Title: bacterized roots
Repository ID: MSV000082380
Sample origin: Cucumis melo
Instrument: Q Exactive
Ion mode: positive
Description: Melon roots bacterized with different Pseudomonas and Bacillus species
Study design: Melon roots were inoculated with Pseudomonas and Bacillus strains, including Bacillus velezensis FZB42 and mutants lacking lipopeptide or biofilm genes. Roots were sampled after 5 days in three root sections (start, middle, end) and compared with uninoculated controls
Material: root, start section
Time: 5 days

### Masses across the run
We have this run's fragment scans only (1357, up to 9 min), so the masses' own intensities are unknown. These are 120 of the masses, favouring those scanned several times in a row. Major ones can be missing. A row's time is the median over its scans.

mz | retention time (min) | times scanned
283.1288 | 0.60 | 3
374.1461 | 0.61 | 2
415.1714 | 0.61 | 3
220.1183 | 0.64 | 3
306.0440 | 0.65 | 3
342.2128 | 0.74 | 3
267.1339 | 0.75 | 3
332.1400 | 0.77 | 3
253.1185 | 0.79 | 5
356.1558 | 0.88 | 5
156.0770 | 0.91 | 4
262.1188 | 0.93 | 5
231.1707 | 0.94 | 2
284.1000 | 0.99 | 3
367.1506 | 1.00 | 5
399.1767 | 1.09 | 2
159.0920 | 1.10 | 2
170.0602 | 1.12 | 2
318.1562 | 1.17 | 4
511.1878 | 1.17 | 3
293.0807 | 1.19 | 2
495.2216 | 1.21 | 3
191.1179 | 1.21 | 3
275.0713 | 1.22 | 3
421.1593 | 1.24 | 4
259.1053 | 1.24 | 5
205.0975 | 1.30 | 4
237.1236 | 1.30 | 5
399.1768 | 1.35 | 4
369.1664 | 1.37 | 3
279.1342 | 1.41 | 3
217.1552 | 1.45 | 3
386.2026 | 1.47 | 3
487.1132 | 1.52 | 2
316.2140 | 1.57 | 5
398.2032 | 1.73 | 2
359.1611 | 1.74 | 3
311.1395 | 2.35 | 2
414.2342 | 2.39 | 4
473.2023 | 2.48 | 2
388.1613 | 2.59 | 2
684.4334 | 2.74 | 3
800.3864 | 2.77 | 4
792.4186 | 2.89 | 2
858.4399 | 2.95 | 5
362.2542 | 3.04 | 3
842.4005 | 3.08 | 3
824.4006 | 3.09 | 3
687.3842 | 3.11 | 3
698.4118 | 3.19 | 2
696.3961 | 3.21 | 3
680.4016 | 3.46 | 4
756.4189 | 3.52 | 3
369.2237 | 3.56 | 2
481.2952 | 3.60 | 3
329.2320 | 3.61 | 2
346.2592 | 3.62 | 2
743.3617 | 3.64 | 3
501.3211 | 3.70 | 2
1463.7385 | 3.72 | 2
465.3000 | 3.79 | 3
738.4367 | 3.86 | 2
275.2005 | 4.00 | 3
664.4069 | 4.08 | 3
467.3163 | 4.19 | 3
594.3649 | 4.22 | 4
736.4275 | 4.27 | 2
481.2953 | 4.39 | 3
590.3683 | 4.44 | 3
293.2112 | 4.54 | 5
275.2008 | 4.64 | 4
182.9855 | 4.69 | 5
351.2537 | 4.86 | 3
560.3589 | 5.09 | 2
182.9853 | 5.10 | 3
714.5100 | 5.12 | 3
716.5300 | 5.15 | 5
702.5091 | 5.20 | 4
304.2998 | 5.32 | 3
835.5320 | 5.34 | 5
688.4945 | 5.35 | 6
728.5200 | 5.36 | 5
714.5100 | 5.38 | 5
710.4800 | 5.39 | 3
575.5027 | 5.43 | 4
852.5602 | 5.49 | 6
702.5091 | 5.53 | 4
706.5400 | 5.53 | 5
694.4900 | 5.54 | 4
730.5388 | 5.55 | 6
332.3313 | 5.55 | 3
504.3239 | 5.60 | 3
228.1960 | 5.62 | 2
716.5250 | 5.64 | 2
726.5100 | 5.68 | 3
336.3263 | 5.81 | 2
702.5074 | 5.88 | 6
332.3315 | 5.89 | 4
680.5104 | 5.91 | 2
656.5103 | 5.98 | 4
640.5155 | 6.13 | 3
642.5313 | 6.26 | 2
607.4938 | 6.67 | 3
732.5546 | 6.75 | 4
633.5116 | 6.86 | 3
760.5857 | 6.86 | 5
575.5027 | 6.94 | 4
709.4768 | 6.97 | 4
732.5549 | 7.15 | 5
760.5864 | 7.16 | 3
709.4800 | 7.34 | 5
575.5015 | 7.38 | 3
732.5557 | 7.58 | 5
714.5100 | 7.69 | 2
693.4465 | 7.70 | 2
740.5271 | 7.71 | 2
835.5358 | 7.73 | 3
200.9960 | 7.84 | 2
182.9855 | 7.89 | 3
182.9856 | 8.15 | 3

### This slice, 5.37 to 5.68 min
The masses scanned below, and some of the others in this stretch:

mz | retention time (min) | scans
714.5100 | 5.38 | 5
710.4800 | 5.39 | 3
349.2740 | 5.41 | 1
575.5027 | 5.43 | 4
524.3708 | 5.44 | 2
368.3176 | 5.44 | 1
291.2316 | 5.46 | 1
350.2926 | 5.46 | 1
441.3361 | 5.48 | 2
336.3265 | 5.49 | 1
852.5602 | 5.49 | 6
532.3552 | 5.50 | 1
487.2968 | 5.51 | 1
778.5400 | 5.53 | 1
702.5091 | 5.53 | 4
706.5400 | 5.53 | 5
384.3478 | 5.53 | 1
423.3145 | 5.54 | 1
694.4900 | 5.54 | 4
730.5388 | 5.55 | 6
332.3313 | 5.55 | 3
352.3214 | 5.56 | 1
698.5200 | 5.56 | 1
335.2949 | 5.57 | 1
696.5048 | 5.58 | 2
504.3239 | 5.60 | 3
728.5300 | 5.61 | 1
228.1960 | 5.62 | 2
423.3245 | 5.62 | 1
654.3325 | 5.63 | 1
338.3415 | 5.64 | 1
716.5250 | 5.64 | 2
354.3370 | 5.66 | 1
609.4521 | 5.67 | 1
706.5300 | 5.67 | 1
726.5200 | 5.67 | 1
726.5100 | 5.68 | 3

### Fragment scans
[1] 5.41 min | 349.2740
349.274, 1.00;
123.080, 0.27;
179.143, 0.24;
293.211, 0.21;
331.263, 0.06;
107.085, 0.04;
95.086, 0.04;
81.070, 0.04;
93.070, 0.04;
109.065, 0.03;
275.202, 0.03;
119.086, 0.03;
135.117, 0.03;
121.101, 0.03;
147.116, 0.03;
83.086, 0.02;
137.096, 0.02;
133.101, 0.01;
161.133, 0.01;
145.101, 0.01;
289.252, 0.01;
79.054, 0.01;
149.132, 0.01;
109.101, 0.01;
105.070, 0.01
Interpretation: The ion is C22H37O3+. Confidence 0.99.
Annotated peaks:
  349.274: C22H37O3+ (precursor)
  331.263: C22H35O2+
  293.211: C18H29O3+
  289.252: C20H33O+
  275.202: C18H27O2+
  179.143: C12H19O+
  161.133: C12H17+
  149.132: C11H17+
  147.116: C11H15+
  145.101: C11H13+
  137.096: C9H13O+
  135.117: C10H15+
  133.101: C10H13+
  123.080: C8H11O+
  119.086: C9H11+
  109.101: C8H13+
  109.065: C7H9O+
  107.085: C8H11+
  105.070: C8H9+
  95.086: C7H11+
  93.070: C7H9+
  83.086: C6H11+
  81.070: C6H9+
  79.054: C6H7+

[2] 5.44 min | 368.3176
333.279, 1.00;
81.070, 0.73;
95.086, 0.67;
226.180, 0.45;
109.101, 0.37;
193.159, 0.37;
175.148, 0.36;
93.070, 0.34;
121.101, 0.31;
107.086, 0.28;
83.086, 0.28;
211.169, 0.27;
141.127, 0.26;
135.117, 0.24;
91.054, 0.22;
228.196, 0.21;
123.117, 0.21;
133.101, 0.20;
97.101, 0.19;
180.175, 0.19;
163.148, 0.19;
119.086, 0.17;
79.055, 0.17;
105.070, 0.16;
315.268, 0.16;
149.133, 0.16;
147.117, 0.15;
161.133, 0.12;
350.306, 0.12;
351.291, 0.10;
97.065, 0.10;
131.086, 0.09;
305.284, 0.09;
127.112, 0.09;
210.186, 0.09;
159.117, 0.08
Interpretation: A weak lead: FA 20:1 amide of glycine, C22H41NO3, [M+H]+. Confidence 0.54.
Annotated peaks:
  351.291: C22H39O3+
  350.306: C22H40NO2+
  333.279: C22H37O2+
  315.268: C22H35O+
  305.284: C21H37O+
  228.196: C13H26NO2+
  226.180: C13H24NO2+
  211.169: C13H23O2+
  210.186: C13H24NO+
  193.159: C13H21O+
  180.175: C12H22N+
  175.148: C13H19+
  163.148: C12H19+
  161.133: C12H17+
  159.117: C12H15+
  149.133: C11H17+
  147.117: C11H15+
  141.127: C9H17O+
  135.117: C10H15+
  133.101: C10H13+
  131.086: C10H11+
  127.112: C8H15O+
  123.117: C9H15+
  119.086: C9H11+
  109.101: C8H13+
  107.086: C8H11+
  105.070: C8H9+
  97.101: C7H13+
  97.065: C6H9O+
  95.086: C7H11+
  93.070: C7H9+
  91.054: C7H7+
  83.086: C6H11+
  81.070: C6H9+
  79.055: C6H7+

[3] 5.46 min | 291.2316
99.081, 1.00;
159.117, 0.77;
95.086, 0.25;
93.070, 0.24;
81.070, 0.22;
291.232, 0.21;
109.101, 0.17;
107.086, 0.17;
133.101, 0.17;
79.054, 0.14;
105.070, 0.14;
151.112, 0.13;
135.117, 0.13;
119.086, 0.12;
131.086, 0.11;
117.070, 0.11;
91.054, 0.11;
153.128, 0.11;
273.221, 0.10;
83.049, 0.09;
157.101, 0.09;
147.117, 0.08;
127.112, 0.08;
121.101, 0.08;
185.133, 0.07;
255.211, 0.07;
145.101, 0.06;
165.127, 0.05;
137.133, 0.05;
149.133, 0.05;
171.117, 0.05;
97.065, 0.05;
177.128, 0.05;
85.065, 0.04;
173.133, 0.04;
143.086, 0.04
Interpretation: The ion is C19H31O2+. Confidence 1.00.
Annotated peaks:
  291.232: C19H31O2+ (precursor)
  273.221: C19H29O+
  255.211: C19H27+
  177.128: C12H17O+
  173.133: C13H17+
  165.127: C11H17O+
  159.117: C12H15+
  157.101: C12H13+
  153.128: C10H17O+
  151.112: C10H15O+
  149.133: C11H17+
  147.117: C11H15+
  145.101: C11H13+
  143.086: C11H11+
  137.133: C10H17+
  135.117: C10H15+
  133.101: C10H13+
  131.086: C10H11+
  127.112: C8H15O+
  119.086: C9H11+
  117.070: C9H9+
  109.101: C8H13+
  107.086: C8H11+
  105.070: C8H9+
  99.081: C6H11O+
  97.065: C6H9O+
  95.086: C7H11+
  93.070: C7H9+
  91.054: C7H7+
  85.065: C5H9O+
  83.049: C5H7O+
  81.070: C6H9+
  79.054: C6H7+
Ranked candidates for C19H30O2 [M+H]+:
  androst-5-en-3beta,17beta-diol, CC12CCC(O)CC1=CCC1C2CCC2(C)C(O)CCC12 15%
  something else 85%

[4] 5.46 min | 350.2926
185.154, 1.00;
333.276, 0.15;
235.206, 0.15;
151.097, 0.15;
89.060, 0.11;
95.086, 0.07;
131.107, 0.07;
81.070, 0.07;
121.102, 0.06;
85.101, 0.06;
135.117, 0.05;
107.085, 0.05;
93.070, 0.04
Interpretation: C18H40NO5+; most likely C18H36O5 as [M+NH4]+. No structure assigned. Confidence 0.76.
Annotated peaks:
  235.206: C16H27O+
  185.154: C11H21O2+
  151.097: C6H15O4+
  135.117: C10H15+
  131.107: C7H15O2+
  107.085: C8H11+
  95.086: C7H11+
  93.070: C7H9+
  85.101: C6H13+
  81.070: C6H9+

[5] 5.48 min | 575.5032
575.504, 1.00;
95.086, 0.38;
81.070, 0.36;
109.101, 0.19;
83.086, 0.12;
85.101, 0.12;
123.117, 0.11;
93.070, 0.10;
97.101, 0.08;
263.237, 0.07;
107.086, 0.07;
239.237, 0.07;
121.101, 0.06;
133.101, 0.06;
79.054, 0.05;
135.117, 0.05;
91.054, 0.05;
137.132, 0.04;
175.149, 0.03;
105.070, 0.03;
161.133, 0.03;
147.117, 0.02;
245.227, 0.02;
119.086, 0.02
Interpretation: Tentative formulas, best first: C37H67O4+, score 0.90. Under C37H67O4+: assigned product ions: 263.237 C18H31O+, 245.227 C18H29+, 239.237 C16H31O+, 175.149 C13H19+, 161.133 C12H17+, 147.117 C11H15+, 137.132 C10H17+, 135.117 C10H15+, 133.101 C10H13+, 123.117 C9H15+, 119.086 C9H11+, 109.101 C8H13+, 107.086 C8H11+, 105.070 C8H9+, 97.101 C7H13+, 95.086 C7H11+, 93.070 C7H9+, 91.054 C7H7+, 85.101 C6H13+, 83.086 C6H11+, 81.070 C6H9+, 79.054 C6H7+.

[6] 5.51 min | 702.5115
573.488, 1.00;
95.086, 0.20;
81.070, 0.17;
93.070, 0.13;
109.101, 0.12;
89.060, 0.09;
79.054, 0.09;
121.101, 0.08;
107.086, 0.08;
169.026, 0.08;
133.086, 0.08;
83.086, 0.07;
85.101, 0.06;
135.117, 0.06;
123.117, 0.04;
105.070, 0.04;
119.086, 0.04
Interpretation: Tentatively CCC=CCC=CCC=CCCCCCCCC(=O)OC(COC(=O)CCCCCCCCCCCCCCC)COP(=O)(O)OC or a related isomer (C38H69O8P, [M+NH4]+). Confidence 0.62. Likely class: Glycerophospholipids.
Annotated peaks:
  573.488: C37H65O4+
  169.026: C4H10O5P+
  135.117: C10H15+
  123.117: C9H15+
  119.086: C9H11+
  109.101: C8H13+
  107.086: C8H11+
  105.070: C8H9+
  95.086: C7H11+
  93.070: C7H9+
  85.101: C6H13+
  83.086: C6H11+
  81.070: C6H9+
  79.054: C6H7+

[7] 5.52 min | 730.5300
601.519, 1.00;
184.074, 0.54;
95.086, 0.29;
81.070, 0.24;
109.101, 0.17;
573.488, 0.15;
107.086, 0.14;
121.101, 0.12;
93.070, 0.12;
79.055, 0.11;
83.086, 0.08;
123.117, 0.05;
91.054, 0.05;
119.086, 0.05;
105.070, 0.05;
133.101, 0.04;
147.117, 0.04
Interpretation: Ion formula probably C40H75NO8P+. What was isolated is the M+2 isotope of that ion. Confidence 0.55.

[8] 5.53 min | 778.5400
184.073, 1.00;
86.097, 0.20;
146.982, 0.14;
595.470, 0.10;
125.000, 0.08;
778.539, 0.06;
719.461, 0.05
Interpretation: The ion is C42H78NNaO8P+. Confidence 0.97. Likely class: Glycerophospholipids.
Annotated peaks:
  778.539: C42H78NNaO8P+ (precursor)
  719.461: C39H69NaO8P+
  146.982: C2H5NaO4P+
  86.097: C5H12N+

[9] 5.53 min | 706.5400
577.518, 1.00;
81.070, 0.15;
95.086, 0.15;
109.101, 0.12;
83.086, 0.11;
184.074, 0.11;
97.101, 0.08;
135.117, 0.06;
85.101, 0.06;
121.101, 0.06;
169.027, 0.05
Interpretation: C38H77NO8P+; most likely C38H73O8P as [M+NH4]+. No structure assigned. Confidence 0.76.
Annotated peaks:
  577.518: C37H69O4+
  184.074: C5H15NO4P+
  169.027: C4H10O5P+
  135.117: C10H15+
  109.101: C8H13+
  97.101: C7H13+
  95.086: C7H11+
  85.101: C6H13+
  83.086: C6H11+
  81.070: C6H9+

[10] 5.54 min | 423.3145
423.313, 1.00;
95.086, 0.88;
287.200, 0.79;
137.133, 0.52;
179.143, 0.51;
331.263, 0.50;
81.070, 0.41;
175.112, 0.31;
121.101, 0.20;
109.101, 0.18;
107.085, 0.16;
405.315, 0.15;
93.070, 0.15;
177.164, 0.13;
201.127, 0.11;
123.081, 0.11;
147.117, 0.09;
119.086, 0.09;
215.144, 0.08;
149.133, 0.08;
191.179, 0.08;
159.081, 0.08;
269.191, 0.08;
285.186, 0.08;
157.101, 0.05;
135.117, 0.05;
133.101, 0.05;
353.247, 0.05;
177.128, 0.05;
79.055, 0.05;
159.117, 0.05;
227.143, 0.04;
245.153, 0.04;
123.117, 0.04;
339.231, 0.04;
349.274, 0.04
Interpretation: By mass alone: 159.117 C12H15+, 157.101 C12H13+, 149.133 C11H17+, 147.117 C11H15+, 137.133 C10H17+, 135.117 C10H15+, 133.101 C10H13+, 123.081 C8H11O+, 119.086 C9H11+, 109.101 C8H13+, 107.085 C8H11+, 95.086 C7H11+, 93.070 C7H9+, 81.070 C6H9+, 79.055 C6H7+.

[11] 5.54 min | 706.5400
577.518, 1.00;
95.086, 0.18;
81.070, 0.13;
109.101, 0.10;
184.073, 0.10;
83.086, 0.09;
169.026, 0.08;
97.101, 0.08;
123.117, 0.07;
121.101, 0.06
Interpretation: C38H77NO8P+; most likely C38H73O8P as [M+NH4]+. No structure assigned. Confidence 0.76.
Annotated peaks:
  577.518: C37H69O4+
  184.073: C5H15NO4P+
  169.026: C4H10O5P+
  123.117: C9H15+
  109.101: C8H13+
  97.101: C7H13+
  95.086: C7H11+
  83.086: C6H11+
  81.070: C6H9+

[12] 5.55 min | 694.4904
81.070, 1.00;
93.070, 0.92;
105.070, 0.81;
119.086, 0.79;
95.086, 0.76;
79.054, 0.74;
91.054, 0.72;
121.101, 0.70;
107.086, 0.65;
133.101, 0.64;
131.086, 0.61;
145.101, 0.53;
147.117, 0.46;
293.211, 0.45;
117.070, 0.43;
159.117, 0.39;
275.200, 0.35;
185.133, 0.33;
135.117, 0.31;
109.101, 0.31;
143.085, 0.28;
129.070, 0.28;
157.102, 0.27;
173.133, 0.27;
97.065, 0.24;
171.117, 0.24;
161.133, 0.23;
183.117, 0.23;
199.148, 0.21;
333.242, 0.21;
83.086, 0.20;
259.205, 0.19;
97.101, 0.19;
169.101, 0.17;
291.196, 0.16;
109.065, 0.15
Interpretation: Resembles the [M+NH4]+ spectrum of a known compound (CC(=CCCC(C)C1CC(O)C2(C)C3CCC4C(C)(C)C(OC5OCC(O)C(O)C5O)CCC45CC35CC(O)C12C)C(=O)O, m/z 638.4263); the precursor differs by +C4H8. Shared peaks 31, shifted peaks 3. So [M+NH4]+ of C39H64O9. The link is tentative.
Annotated peaks:
  199.148: C15H19+
  185.133: C14H17+
  183.117: C14H15+
  173.133: C13H17+
  171.117: C13H15+
  169.101: C13H13+
  161.133: C12H17+
  159.117: C12H15+
  157.102: C12H13+
  147.117: C11H15+
  145.101: C11H13+
  143.085: C11H11+
  135.117: C10H15+
  133.101: C10H13+
  131.086: C10H11+
  129.070: C10H9+
  119.086: C9H11+
  117.070: C9H9+
  109.101: C8H13+
  109.065: C7H9O+
  107.086: C8H11+
  105.070: C8H9+
  97.065: C6H9O+
  95.086: C7H11+
  93.070: C7H9+
  91.054: C7H7+
  83.086: C6H11+
  81.070: C6H9+
  79.054: C6H7+

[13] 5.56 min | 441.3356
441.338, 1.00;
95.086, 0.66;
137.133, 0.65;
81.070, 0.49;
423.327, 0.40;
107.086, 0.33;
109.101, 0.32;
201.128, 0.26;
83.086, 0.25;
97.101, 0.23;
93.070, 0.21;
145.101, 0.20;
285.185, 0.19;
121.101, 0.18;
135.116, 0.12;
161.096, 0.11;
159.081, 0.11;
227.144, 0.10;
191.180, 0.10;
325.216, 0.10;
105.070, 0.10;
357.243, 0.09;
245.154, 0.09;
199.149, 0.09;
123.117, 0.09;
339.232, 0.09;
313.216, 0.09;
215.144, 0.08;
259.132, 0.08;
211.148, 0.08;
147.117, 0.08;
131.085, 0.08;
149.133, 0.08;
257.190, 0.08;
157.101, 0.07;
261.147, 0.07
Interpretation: The ion is C29H45O3+. This ion alone may not settle the call. Confidence 0.91.
Annotated peaks:
  441.338: C29H45O3+ (precursor)
  423.327: C29H43O2+
  357.243: C23H33O3+
  339.232: C23H31O2+
  325.216: C22H29O2+
  313.216: C21H29O2+
  285.185: C19H25O2+
  259.132: C16H19O3+
  257.190: C18H25O+
  245.154: C16H21O2+
  227.144: C16H19O+
  215.144: C15H19O+
  211.148: C16H19+
  201.128: C14H17O+
  199.149: C15H19+
  191.180: C14H23+
  161.096: C11H13O+
  159.081: C11H11O+
  157.101: C12H13+
  149.133: C11H17+
  147.117: C11H15+
  145.101: C11H13+
  137.133: C10H17+
  135.116: C10H15+
  131.085: C10H11+
  123.117: C9H15+
  109.101: C8H13+
  107.086: C8H11+
  105.070: C8H9+
  97.101: C7H13+
  95.086: C7H11+
  93.070: C7H9+
  83.086: C6H11+
  81.070: C6H9+

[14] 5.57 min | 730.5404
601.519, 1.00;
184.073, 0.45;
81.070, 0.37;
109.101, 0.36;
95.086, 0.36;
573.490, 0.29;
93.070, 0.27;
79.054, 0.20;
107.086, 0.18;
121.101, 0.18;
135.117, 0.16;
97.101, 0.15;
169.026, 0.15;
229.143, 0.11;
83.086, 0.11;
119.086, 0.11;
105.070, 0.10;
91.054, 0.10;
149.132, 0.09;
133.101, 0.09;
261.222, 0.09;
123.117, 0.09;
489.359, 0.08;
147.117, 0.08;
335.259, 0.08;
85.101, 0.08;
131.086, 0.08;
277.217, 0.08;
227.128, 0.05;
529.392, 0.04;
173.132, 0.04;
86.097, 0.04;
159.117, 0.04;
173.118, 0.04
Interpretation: C40H77NO8P+; most likely C40H76NO8P as [M+H]+. No structure assigned. Confidence 0.89. Likely class: Glycerophospholipids.
Annotated peaks:
  601.519: C39H69O4+
  573.490: C37H65O4+
  335.259: C21H35O3+
  277.217: C18H29O2+
  261.222: C18H29O+
  229.143: C12H21O4+
  227.128: C12H19O4+
  184.073: C5H15NO4P+
  173.132: C13H17+
  173.118: C9H17O3+
  169.026: C4H10O5P+
  159.117: C12H15+
  149.132: C11H17+
  147.117: C11H15+
  135.117: C10H15+
  133.101: C10H13+
  131.086: C10H11+
  123.117: C9H15+
  119.086: C9H11+
  109.101: C8H13+
  107.086: C8H11+
  105.070: C8H9+
  97.101: C7H13+
  95.086: C7H11+
  93.070: C7H9+
  91.054: C7H7+
  86.097: C5H12N+
  85.101: C6H13+
  83.086: C6H11+
  81.070: C6H9+
  79.054: C6H7+
Ranked candidates for C40H73O8P [M+NH4]+:
  CCC=CCC=CCC=CCCCCCCCC(=O)OC(COC(=O)CCCCCCCCCCCCCCCCC)COP(=O)(O)OC 19%
  something else 81%

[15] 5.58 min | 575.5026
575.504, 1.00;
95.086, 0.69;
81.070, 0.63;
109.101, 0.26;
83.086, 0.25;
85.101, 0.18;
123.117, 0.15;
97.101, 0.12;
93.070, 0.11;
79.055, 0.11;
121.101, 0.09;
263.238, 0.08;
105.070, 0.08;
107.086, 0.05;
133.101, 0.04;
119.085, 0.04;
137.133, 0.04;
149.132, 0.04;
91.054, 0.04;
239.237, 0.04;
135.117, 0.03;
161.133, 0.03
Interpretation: Tentative formulas, best first: C37H67O4+, score 0.81. Under C37H67O4+: assigned product ions: 263.238 C18H31O+, 239.237 C16H31O+, 161.133 C12H17+, 149.132 C11H17+, 137.133 C10H17+, 135.117 C10H15+, 133.101 C10H13+, 123.117 C9H15+, 119.085 C9H11+, 109.101 C8H13+, 107.086 C8H11+, 105.070 C8H9+, 97.101 C7H13+, 95.086 C7H11+, 93.070 C7H9+, 91.054 C7H7+, 85.101 C6H13+, 83.086 C6H11+, 81.070 C6H9+, 79.055 C6H7+.

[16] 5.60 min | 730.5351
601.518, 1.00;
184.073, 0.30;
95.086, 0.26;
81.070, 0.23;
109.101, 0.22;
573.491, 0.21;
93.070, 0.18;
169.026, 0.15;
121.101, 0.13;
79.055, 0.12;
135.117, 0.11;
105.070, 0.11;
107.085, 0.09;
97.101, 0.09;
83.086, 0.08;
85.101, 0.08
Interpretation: C40H77NO8P+; most likely C40H76NO8P as [M+H]+. No structure assigned. Confidence 0.89. Likely class: Glycerophospholipids.
Annotated peaks:
  601.518: C39H69O4+
  573.491: C37H65O4+
  184.073: C5H15NO4P+
  169.026: C4H10O5P+
  135.117: C10H15+
  109.101: C8H13+
  107.085: C8H11+
  105.070: C8H9+
  97.101: C7H13+
  95.086: C7H11+
  93.070: C7H9+
  85.101: C6H13+
  83.086: C6H11+
  81.070: C6H9+
  79.055: C6H7+
Ranked candidates for C40H73O8P [M+NH4]+:
  CCC=CCC=CCC=CCCCCCCCC(=O)OC(COC(=O)CCCCCCCCCCCCCCCCC)COP(=O)(O)OC 19%
  something else 81%

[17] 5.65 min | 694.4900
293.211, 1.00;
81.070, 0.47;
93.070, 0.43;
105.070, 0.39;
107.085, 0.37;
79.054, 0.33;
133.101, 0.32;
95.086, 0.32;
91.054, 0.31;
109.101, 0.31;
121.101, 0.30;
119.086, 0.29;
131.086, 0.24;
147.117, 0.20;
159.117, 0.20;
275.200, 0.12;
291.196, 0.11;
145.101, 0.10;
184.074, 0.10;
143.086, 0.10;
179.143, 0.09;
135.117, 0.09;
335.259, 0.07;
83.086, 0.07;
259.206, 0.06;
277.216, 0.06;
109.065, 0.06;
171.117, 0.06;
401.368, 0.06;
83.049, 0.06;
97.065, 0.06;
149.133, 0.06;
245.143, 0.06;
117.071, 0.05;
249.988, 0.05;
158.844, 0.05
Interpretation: Ion formula probably C39H68NO9+. Confidence 0.55.
Annotated peaks:
  335.259: C21H35O3+
  293.211: C18H29O3+
  291.196: C18H27O3+
  277.216: C18H29O2+
  275.200: C18H27O2+
  259.206: C18H27O+
  179.143: C12H19O+
  171.117: C13H15+
  159.117: C12H15+
  149.133: C11H17+
  147.117: C11H15+
  145.101: C11H13+
  143.086: C11H11+
  135.117: C10H15+
  133.101: C10H13+
  131.086: C10H11+
  119.086: C9H11+
  109.101: C8H13+
  109.065: C7H9O+
  107.085: C8H11+
  105.070: C8H9+
  97.065: C6H9O+
  95.086: C7H11+
  93.070: C7H9+
  91.054: C7H7+
  83.086: C6H11+
  83.049: C5H7O+
  81.070: C6H9+
  79.054: C6H7+

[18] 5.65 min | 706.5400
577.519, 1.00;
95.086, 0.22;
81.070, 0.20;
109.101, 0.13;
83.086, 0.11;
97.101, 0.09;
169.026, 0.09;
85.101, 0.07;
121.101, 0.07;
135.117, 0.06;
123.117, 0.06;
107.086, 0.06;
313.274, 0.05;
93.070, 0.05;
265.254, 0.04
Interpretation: C38H77NO8P+; most likely C38H73O8P as [M+NH4]+. No structure assigned. Confidence 0.75.
Annotated peaks:
  577.519: C37H69O4+
  313.274: C19H37O3+
  265.254: C18H33O+
  169.026: C4H10O5P+
  135.117: C10H15+
  123.117: C9H15+
  109.101: C8H13+
  107.086: C8H11+
  97.101: C7H13+
  95.086: C7H11+
  93.070: C7H9+
  85.101: C6H13+
  83.086: C6H11+
  81.070: C6H9+

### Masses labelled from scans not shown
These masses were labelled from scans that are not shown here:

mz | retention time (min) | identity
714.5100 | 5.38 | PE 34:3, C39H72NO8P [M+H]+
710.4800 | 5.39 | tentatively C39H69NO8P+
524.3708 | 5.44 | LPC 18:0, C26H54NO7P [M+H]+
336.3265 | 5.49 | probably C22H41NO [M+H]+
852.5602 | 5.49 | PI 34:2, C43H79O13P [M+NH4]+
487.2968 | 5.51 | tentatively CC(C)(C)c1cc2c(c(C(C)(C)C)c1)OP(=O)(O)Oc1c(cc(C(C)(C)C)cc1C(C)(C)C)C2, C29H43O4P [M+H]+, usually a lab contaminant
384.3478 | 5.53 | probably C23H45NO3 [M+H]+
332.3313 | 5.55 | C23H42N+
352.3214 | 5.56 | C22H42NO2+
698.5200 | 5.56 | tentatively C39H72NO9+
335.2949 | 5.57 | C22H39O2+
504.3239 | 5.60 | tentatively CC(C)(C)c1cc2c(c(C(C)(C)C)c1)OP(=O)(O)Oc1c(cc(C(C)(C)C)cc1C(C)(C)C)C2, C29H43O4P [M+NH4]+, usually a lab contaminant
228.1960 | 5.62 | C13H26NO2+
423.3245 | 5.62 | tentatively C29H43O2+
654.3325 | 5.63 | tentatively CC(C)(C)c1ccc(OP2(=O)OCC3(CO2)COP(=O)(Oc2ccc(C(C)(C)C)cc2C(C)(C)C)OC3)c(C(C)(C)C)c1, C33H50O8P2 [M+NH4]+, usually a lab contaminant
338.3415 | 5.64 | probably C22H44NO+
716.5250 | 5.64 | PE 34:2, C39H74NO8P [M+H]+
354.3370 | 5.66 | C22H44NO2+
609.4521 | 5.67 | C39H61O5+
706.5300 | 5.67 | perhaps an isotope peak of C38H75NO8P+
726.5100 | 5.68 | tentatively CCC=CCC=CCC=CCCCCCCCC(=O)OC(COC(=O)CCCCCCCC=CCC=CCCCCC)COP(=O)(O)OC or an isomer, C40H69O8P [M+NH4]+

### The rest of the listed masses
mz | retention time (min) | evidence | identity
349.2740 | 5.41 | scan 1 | C22H37O3+
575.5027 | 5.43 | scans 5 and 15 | unassigned
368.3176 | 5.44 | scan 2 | tentatively FA 20:1 amide of glycine, C22H41NO3 [M+H]+
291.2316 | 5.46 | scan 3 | C19H31O2+
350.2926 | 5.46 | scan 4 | probably C18H36O5 [M+NH4]+
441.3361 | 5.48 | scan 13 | probably C29H45O3+
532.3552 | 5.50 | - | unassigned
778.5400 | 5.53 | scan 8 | C42H78NNaO8P+
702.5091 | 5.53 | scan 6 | tentatively CCC=CCC=CCC=CCCCCCCCC(=O)OC(COC(=O)CCCCCCCCCCCCCCC)COP(=O)(O)OC or an isomer, C38H69O8P [M+NH4]+
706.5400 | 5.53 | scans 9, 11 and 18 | probably C38H73O8P [M+NH4]+
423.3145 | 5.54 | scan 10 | unassigned
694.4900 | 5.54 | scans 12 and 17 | probably C39H64O9 [M+NH4]+
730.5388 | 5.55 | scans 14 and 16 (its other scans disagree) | probably C40H76NO8P [M+H]+
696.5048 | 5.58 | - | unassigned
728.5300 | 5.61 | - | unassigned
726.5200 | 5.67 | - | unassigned